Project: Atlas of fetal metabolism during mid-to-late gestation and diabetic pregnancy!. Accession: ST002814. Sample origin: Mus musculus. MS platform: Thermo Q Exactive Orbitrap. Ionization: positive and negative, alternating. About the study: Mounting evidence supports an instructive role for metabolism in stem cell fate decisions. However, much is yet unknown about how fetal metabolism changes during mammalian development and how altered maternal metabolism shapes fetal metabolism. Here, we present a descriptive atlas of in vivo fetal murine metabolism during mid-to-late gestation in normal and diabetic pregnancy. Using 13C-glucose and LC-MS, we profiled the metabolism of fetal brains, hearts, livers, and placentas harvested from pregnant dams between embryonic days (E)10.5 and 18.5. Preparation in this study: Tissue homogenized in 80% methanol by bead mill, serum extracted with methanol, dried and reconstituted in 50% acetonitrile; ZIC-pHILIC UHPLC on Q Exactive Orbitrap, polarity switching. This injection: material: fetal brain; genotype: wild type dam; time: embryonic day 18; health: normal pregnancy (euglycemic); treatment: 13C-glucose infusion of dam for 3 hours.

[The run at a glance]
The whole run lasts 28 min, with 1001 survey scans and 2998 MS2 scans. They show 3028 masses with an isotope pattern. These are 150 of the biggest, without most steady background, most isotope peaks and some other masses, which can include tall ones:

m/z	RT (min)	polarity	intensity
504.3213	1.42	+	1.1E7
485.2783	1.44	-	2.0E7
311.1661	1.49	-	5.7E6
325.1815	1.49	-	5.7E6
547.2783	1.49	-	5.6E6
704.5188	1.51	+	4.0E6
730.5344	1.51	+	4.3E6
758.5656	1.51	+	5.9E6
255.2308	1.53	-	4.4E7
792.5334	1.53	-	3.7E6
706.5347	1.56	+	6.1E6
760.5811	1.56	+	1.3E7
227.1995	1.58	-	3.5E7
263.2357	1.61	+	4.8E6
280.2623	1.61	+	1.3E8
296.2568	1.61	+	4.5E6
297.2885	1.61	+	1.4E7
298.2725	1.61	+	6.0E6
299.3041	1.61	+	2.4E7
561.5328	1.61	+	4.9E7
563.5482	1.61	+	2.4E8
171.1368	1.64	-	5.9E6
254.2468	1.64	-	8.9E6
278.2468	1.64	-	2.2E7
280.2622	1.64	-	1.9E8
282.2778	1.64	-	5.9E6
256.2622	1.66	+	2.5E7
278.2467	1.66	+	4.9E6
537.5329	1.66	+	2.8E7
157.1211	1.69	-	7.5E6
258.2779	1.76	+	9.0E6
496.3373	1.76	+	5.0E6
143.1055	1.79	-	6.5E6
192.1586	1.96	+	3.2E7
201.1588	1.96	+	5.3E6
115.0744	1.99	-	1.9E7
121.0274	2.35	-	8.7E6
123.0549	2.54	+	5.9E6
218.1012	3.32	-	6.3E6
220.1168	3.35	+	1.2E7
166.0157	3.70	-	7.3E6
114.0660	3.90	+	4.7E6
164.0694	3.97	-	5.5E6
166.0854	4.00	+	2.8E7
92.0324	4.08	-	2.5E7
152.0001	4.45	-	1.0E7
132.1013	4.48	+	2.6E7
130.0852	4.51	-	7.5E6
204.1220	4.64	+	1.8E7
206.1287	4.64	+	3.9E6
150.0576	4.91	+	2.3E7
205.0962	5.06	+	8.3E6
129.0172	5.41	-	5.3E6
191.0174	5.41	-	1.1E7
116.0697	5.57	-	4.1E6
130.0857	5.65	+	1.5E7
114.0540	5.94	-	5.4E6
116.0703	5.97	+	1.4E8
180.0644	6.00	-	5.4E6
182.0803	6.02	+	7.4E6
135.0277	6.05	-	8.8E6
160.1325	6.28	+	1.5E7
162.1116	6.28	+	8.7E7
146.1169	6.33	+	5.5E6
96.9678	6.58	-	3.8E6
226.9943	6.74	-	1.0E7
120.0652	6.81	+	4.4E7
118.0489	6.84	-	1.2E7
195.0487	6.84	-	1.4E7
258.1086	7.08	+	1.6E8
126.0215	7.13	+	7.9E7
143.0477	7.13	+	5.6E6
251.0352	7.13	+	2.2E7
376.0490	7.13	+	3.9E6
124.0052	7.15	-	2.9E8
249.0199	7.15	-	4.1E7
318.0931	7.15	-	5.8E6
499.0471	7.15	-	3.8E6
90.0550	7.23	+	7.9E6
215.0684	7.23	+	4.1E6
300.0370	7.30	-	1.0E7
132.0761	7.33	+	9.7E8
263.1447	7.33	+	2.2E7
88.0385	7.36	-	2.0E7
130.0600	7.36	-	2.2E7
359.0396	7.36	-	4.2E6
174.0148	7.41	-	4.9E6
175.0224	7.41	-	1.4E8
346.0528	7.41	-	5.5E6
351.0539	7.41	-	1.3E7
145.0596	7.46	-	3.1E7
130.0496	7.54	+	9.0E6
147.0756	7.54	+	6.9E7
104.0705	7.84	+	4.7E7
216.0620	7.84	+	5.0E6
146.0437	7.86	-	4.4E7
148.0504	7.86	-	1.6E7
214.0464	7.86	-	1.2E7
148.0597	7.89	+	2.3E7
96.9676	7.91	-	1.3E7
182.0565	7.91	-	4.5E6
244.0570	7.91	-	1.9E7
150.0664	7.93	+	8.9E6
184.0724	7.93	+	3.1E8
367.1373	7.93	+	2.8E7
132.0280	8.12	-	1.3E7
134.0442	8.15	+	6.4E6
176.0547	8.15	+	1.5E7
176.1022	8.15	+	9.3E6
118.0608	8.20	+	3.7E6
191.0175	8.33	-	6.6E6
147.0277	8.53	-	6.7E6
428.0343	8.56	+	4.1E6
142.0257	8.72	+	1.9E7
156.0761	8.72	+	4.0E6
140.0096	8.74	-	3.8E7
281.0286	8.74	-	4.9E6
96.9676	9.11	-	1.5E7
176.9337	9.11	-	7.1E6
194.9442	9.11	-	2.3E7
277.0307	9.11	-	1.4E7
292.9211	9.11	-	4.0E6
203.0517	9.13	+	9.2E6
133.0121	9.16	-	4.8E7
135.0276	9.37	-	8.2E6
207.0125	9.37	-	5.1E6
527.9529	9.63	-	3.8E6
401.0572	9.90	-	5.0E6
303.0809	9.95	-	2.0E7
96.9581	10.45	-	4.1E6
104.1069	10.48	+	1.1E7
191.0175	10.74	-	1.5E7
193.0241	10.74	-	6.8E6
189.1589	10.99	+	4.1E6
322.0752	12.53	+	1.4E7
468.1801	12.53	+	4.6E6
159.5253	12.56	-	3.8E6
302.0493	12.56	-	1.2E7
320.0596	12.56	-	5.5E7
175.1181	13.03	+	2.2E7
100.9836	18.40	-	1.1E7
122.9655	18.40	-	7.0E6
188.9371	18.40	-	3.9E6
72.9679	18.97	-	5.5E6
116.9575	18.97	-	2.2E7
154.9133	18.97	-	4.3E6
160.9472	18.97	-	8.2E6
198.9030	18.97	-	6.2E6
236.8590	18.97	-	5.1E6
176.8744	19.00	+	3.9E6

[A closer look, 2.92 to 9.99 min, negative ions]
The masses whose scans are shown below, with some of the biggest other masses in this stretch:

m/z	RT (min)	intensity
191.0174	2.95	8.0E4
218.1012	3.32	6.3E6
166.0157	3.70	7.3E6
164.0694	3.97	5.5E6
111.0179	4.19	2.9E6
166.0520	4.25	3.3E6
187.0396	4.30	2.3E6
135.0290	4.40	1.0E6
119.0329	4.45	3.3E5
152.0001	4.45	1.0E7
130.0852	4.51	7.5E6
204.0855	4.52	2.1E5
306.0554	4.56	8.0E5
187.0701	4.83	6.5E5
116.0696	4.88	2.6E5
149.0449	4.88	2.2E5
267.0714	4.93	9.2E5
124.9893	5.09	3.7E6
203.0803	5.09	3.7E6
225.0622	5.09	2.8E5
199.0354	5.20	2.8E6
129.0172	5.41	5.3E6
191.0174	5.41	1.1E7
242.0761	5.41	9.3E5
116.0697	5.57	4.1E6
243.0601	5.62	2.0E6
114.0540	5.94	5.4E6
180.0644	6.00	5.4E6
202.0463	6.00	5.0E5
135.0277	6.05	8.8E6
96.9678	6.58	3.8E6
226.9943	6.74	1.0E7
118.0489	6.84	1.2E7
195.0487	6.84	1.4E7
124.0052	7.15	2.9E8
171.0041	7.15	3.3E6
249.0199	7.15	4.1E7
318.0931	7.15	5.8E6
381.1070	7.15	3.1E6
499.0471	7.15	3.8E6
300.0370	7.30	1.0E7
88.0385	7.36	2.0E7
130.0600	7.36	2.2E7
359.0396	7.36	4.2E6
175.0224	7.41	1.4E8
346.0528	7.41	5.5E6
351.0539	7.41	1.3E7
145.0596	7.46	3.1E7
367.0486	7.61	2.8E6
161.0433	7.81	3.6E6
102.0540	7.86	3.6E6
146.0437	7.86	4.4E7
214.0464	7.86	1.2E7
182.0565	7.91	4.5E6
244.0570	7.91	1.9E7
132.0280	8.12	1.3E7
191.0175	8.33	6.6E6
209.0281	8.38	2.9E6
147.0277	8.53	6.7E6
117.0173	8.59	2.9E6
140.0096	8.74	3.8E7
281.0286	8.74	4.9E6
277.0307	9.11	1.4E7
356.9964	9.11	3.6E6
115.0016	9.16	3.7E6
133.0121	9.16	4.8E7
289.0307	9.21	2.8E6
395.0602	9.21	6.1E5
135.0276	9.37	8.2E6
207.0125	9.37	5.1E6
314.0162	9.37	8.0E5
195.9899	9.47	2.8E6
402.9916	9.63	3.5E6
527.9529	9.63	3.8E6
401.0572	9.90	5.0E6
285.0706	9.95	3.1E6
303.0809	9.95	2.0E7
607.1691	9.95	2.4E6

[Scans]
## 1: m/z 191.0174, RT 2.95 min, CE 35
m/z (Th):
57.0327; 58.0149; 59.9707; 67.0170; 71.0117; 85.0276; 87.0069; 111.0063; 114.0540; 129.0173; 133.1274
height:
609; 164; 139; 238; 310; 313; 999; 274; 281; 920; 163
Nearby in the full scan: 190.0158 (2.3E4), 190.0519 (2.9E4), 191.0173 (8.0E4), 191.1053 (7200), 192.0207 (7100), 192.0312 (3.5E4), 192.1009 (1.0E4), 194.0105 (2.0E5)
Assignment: Likely formula C6H8O7 ([M-H]-, ion C6H7O7-). Much of the strong signal is not assigned to this ion.

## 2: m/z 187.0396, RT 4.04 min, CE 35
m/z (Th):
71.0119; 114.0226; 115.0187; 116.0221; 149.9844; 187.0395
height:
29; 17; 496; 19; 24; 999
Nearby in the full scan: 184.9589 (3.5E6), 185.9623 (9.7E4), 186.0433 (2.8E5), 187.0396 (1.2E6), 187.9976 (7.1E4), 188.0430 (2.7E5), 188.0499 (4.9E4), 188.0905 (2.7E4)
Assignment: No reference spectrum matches. Tentative formulas, best first: C11H7O3- 0.79. The first would be C11H8O3 as [M-H]-.

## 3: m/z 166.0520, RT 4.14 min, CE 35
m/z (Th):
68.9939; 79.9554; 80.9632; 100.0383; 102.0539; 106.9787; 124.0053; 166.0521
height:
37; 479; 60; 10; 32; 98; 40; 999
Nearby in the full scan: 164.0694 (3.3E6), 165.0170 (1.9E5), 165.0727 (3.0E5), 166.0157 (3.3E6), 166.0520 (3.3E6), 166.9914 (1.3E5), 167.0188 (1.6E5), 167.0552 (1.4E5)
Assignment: Reads as inorganic or metal-containing ion. This scan alone may not settle the call. (p = 0.78) The spectrum may be mixed.

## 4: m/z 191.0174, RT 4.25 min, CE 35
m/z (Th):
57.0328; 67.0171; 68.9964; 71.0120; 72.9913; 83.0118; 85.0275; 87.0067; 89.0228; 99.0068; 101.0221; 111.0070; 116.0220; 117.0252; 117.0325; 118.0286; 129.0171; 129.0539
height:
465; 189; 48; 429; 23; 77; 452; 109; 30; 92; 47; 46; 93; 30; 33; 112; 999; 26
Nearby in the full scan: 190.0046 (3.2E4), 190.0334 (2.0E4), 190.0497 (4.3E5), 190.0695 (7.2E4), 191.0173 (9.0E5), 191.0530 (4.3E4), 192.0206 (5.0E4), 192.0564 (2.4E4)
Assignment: Ion formula C6H7O7-; adduct and structure open. Much of the strong signal is not assigned to this ion.

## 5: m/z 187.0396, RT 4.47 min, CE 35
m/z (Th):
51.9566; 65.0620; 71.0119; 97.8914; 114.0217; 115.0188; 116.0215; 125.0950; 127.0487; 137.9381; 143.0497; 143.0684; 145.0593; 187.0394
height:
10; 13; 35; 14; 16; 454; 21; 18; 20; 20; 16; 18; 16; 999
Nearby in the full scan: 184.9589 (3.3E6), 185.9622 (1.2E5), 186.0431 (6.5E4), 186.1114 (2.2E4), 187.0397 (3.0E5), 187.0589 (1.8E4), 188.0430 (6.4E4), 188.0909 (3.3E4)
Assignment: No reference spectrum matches. Tentative formulas, best first: C11H7O3- 0.59. The first would be C11H8O3 as [M-H]-.

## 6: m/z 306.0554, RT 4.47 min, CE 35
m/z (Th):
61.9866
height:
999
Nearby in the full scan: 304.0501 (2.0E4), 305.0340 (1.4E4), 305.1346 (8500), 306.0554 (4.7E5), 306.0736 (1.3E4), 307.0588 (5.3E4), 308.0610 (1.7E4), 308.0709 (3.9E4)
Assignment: Reads as inorganic or metal-containing ion. This scan alone may not settle the call. (p = 0.78)

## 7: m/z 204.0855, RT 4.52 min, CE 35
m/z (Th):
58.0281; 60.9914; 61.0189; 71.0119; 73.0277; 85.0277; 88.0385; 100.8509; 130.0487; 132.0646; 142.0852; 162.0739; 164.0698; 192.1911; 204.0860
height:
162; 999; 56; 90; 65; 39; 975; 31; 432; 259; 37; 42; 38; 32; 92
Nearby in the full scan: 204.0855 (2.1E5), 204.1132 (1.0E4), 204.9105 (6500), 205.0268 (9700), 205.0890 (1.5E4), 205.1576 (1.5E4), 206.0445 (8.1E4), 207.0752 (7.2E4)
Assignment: Best ion formula, uncertain: C8H14NO5-. This spectrum alone may not be enough to confirm it. Much of the strong signal is not assigned to this ion.

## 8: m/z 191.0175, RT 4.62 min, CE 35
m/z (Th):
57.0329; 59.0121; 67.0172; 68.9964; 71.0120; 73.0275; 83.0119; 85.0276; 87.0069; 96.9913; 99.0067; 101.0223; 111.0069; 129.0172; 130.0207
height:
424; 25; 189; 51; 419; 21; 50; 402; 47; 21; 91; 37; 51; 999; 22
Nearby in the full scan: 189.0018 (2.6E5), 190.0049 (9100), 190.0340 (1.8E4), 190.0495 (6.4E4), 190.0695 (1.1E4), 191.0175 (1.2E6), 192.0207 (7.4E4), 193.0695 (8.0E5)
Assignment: Ion formula C6H7O7-; adduct and structure open. Much of the strong signal is not assigned to this ion.

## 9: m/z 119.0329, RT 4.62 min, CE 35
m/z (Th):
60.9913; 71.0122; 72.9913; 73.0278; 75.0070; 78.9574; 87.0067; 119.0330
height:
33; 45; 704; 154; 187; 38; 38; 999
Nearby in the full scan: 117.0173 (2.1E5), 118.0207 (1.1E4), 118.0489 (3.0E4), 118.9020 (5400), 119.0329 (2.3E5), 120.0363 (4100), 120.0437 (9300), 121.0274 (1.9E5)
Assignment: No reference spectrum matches. No confident formula. Mass differences fit CH2O2 to 73.0278, C2H6O to 72.9913.

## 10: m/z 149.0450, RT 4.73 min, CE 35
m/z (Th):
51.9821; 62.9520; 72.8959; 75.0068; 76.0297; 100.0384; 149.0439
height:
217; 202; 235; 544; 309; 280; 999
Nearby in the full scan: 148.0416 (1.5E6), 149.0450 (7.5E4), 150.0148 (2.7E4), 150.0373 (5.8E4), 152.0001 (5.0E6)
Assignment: Best ion formula, uncertain: C5H9O5-. This scan alone may not settle the call.

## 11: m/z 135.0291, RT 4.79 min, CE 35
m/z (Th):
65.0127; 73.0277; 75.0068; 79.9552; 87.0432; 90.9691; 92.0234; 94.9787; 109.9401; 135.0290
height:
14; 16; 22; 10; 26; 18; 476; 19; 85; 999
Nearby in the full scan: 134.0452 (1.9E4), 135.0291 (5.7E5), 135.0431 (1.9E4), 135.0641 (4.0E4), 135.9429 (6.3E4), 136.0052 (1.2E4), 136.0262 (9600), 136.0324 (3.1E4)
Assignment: Ion formula C4H7O5-; adduct and structure open. Another ion of the same compound would help confirm this.

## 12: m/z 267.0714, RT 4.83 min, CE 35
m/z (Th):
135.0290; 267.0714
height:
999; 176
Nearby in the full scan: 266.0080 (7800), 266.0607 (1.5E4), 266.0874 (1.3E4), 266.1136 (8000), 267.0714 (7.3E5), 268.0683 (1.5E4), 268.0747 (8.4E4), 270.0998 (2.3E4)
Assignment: Best ion formula, uncertain: C10H11N4O5-. (p = 0.68).
Fragment ions:
  m/z 267.0714 C10H11N4O5- (precursor)
  m/z 135.0290 C4H7O5-
Possible structures for C10H12N4O5 [M-H]- (probability):
  Inosine, O=c1nc[nH]c2c1ncn2C1OC(CO)C(O)C1O (0.11)
  Allopurinol riboside, OCC1OC(n2ncc3c(O)ncnc32)C(O)C1O (0.06)
  not listed (0.83)

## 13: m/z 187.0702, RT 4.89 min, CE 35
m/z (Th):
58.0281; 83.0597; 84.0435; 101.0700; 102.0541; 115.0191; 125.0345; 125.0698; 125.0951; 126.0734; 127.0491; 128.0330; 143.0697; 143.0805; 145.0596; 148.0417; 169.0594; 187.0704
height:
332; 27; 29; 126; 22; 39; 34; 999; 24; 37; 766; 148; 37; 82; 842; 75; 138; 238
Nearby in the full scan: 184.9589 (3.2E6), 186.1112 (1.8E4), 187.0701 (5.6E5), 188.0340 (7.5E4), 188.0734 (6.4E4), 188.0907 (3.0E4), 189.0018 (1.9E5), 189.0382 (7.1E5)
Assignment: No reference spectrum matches. No confident formula. Mass differences fit H2O to 169.0594, C2H2O to 145.0596, C2H4O2 to 127.0491, C5H7NO3 to 58.0281.

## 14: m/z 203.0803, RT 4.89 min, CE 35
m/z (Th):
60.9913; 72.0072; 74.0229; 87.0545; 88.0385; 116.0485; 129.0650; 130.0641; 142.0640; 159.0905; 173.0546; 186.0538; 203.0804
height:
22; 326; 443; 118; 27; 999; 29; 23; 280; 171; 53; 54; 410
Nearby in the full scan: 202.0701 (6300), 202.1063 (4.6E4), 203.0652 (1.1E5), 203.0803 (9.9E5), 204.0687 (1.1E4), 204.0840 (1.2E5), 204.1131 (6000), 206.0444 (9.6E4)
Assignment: Best ion formula, uncertain: C11H11N2O2-. This spectrum alone may not be enough to confirm it. Much of the strong signal is not assigned to this ion.

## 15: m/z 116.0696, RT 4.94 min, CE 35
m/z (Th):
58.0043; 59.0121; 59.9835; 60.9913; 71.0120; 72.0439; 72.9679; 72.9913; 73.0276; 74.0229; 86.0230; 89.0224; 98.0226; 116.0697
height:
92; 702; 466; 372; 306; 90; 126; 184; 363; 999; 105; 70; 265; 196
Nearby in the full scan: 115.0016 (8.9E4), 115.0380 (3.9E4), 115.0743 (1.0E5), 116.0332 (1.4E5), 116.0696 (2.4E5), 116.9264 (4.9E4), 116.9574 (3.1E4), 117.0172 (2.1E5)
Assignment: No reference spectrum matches. No confident formula. Mass differences fit C3H6 to 74.0229, C2H7N to 71.0120.

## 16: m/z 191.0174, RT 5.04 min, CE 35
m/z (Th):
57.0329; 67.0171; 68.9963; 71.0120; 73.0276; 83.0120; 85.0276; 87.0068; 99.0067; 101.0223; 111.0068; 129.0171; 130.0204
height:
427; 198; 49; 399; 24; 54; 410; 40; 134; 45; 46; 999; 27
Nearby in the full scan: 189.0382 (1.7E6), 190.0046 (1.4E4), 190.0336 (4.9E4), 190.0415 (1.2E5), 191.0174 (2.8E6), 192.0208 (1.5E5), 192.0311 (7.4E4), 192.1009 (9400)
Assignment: Ion formula C6H7O7-; adduct and structure open. Much of the strong signal is not assigned to this ion.

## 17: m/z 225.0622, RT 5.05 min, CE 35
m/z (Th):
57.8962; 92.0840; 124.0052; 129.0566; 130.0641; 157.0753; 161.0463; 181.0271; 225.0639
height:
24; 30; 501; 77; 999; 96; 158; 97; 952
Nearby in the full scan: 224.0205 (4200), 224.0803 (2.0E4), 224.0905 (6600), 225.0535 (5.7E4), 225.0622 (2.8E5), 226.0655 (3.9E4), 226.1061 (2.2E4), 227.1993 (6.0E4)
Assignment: Ion formula C11H10N2NaO2-; adduct and structure open. Another ion of the same compound would help confirm this.

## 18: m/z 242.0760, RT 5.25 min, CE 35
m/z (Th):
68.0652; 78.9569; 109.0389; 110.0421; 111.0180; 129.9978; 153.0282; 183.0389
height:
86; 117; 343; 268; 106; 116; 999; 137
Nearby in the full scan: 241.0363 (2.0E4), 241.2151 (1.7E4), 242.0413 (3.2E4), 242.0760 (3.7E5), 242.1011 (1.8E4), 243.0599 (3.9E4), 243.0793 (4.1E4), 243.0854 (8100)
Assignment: Ion formula C9H12N3O5-; adduct and structure open. Much of the strong signal is not assigned to this ion.

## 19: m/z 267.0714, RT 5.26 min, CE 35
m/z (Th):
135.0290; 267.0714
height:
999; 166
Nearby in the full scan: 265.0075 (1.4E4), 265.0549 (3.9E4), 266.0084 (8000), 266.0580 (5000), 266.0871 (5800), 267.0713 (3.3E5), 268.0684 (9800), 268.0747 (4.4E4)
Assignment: [M-H]- of C10H12N4O5; a weak lead is Inosine, O=c1nc[nH]c2c1ncn2C1OC(CO)C(O)C1O or something close to it. This scan alone may not settle the call. (p = 0.54).
Fragment ions:
  m/z 267.0714 C10H11N4O5- (precursor)
  m/z 135.0290 C4H7O5-
Possible structures for C10H12N4O5 [M-H]- (probability):
  Inosine, O=c1nc[nH]c2c1ncn2C1OC(CO)C(O)C1O (0.43)
  Allopurinol riboside, OCC1OC(n2ncc3c(O)ncnc32)C(O)C1O (0.05)
  2-(hydroxymethyl)-5-(7H-purin-6-yloxy)oxolane-3,4-diol, OCC1OC(Oc2ncnc3nc[nH]c23)C(O)C1O (0.04)
  2-(hydroxymethyl)-5-(2-hydroxypurin-9-yl)oxolane-3,4-diol, O=c1nc2c(c[nH]1)ncn2C1OC(CO)C(O)C1O (0.03)
  not listed (0.45)

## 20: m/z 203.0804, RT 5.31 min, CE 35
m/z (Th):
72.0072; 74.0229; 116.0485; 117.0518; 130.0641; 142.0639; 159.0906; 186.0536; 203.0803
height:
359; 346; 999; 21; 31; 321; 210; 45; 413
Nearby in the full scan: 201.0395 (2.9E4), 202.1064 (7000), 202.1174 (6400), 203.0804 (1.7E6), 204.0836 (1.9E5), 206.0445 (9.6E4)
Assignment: Best ion formula, uncertain: C11H11N2O2-. This spectrum alone may not be enough to confirm it. Much of the strong signal is not assigned to this ion.

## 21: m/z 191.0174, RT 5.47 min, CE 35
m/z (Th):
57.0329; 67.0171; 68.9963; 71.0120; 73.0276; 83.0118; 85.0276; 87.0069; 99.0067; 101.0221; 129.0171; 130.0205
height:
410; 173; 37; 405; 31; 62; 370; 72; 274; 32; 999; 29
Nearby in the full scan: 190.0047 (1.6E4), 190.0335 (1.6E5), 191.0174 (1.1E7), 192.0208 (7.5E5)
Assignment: Ion formula C6H7O7-; adduct and structure open. Much of the strong signal is not assigned to this ion.

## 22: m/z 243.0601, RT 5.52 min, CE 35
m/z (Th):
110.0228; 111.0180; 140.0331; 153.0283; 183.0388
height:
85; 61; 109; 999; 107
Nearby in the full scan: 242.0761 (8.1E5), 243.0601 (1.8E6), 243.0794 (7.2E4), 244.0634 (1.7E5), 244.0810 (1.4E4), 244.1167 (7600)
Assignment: [M-H]- of Pseudouridine (C9H12N2O6); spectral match. OCC1OC(c2cnc(O)nc2O)C(O)C1O

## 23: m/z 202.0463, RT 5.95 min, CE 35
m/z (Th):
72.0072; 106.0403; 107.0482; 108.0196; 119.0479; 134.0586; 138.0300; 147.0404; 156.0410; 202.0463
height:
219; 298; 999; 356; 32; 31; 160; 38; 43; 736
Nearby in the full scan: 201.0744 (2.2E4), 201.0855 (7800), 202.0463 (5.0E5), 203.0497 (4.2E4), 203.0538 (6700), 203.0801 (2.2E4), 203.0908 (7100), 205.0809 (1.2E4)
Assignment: Best formula C6H9N3O5 as [M-H]-; not identified further.
Fragment ions:
  m/z 202.0463 C6H8N3O5- (precursor)
  m/z 156.0410 C5H6N3O3-
  m/z 138.0300 C5H4N3O2-
  m/z 108.0196 C4H2N3O-
  m/z 107.0482 C5H5N3-•
  m/z 106.0403 C5H4N3-

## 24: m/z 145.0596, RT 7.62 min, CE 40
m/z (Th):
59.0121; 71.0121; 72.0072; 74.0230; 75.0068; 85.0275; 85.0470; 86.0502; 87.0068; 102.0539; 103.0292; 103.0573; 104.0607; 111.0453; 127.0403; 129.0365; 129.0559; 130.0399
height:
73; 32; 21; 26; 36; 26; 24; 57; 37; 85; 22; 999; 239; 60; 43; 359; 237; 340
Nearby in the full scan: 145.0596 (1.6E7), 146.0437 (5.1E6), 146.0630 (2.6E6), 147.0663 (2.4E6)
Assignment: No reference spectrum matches. No confident formula.

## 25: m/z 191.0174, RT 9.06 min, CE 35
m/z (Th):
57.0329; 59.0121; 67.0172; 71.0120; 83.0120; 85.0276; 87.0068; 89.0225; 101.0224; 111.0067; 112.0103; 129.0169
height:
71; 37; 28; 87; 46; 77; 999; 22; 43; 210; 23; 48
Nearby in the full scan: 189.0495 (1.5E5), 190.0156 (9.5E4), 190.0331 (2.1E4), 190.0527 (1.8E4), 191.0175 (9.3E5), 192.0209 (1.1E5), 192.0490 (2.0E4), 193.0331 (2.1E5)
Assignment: Likely formula C6H8O7 ([M-H]-, ion C6H7O7-). Much of the strong signal is not assigned to this ion.

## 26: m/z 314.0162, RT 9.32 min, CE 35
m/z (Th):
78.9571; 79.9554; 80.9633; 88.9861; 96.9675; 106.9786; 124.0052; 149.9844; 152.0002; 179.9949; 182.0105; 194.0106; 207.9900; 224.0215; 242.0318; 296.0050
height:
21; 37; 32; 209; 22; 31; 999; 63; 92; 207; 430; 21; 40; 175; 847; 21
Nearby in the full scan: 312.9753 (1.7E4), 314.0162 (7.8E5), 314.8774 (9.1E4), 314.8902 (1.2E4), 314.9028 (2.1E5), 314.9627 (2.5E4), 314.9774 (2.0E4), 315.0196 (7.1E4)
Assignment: Ion formula C8H12NO10S-; adduct and structure open.

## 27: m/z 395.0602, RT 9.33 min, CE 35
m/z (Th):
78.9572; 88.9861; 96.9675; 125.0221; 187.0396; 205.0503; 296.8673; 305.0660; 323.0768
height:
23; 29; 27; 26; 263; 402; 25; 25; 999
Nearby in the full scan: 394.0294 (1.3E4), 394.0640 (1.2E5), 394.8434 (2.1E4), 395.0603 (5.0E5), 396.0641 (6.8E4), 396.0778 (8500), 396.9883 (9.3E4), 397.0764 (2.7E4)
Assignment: C17H15O11- fits the precursor's mass; [M-H]- of C17H16O11. Structure not assigned.
Fragment ions:
  m/z 323.0768 C15H15O8-
  m/z 205.0503 C11H9O4-
  m/z 187.0396 C11H7O3-

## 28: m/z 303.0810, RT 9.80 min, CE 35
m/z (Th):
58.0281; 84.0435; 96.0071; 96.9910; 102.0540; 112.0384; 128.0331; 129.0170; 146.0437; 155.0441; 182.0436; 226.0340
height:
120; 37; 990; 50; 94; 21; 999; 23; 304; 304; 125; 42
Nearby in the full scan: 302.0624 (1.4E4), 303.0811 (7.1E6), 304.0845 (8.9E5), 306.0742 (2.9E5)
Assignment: spaglumic acid, C11H16N2O8, [M-H]-, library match (level 2). SMILES CC(=O)NC(CC(=O)O)C(=O)NC(CCC(=O)O)C(=O)O

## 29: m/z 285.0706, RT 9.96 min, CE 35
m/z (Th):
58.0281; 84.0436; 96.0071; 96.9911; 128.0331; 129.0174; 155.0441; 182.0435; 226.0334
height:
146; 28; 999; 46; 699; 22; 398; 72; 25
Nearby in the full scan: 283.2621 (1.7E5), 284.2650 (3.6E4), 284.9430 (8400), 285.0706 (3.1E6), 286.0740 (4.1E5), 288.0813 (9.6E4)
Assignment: Elutes with scan 28, and the two masses fit one molecule, C11H16N2O8, as [M-H]- there and [M-H-H2O]- here. That would make the ion C11H13N2O7-.

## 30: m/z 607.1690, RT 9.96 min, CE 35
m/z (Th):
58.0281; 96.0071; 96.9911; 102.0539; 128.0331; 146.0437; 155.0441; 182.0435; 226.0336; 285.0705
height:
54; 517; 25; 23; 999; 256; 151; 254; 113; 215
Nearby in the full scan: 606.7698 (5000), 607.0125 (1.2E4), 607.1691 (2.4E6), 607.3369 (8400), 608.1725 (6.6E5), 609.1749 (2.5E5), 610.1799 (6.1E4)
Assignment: Appears at about the same time as scan 28, and together they fit one molecule, C11H16N2O8, as [M-H]- there and [2M-H]- here. The ion is then C22H31N4O16-.

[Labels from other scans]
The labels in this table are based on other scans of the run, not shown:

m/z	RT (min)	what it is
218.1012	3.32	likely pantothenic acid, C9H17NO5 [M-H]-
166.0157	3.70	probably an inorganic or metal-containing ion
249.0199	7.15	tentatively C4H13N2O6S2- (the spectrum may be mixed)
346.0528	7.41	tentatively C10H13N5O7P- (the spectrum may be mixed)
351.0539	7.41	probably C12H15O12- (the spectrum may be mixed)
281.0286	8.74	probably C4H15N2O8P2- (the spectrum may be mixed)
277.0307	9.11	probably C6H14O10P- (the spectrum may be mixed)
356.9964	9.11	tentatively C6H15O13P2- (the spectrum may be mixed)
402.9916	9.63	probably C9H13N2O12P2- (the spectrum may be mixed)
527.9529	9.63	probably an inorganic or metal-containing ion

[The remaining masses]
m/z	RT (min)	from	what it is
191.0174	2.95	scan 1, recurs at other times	probably C6H8O7 [M-H]- (the spectrum may be mixed) (perhaps background, or a peak's tail)
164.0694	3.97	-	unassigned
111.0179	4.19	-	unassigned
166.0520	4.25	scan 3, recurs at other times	probably an inorganic or metal-containing ion (perhaps background, or a peak's tail)
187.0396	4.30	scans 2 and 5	unassigned
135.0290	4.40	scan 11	probably C4H7O5-
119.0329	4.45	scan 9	unassigned
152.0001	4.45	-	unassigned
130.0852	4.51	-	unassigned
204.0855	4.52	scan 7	tentatively C8H14NO5- (the spectrum may be mixed)
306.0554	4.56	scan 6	probably an inorganic or metal-containing ion
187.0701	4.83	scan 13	unassigned
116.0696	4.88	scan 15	unassigned
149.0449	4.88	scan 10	tentatively C5H9O5-
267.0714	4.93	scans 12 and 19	tentatively Inosine or an isomer, C10H12N4O5 [M-H]-
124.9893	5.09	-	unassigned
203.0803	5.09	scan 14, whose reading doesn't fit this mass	unassigned
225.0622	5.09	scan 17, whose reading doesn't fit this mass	unassigned
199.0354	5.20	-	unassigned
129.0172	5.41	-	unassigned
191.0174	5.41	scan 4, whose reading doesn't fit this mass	unassigned
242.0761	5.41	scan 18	probably C9H12N3O5- (the spectrum may be mixed)
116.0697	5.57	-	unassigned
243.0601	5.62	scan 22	putatively Pseudouridine, C9H12N2O6 [M-H]-
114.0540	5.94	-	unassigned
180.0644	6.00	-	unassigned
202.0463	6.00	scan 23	probably C6H9N3O5 [M-H]-
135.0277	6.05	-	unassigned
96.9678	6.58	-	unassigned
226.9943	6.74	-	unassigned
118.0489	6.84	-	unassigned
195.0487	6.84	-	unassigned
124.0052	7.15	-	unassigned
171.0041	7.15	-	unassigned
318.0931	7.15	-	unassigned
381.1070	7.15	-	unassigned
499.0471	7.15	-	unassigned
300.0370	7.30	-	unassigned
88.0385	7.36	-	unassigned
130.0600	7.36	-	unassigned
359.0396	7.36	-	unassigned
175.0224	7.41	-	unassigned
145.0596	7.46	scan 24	unassigned
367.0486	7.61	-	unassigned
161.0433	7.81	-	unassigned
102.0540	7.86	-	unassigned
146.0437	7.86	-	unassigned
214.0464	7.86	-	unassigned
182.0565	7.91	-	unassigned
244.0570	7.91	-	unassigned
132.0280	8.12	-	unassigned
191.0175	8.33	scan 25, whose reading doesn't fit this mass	unassigned
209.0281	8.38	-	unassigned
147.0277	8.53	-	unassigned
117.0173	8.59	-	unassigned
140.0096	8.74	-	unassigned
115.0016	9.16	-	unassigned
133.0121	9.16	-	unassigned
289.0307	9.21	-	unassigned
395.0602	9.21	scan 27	probably C17H16O11 [M-H]-
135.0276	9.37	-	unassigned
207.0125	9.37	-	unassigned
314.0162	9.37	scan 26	probably C8H12NO10S-
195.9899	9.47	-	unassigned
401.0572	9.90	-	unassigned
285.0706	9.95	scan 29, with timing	probably [M-H-H2O]- of the molecule that gives 303.0809 (putatively spaglumic acid)
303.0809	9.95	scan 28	putatively spaglumic acid, C11H16N2O8 [M-H]-
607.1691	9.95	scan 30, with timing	probably [2M-H]- of the molecule that gives 303.0809 (putatively spaglumic acid)

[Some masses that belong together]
- At 9.95 min, 3 masses probably come from one molecule, putatively spaglumic acid (C11H16N2O8): 303.0809 [M-H]-, 285.0706 [M-H-H2O]- and 607.1691 [2M-H]-.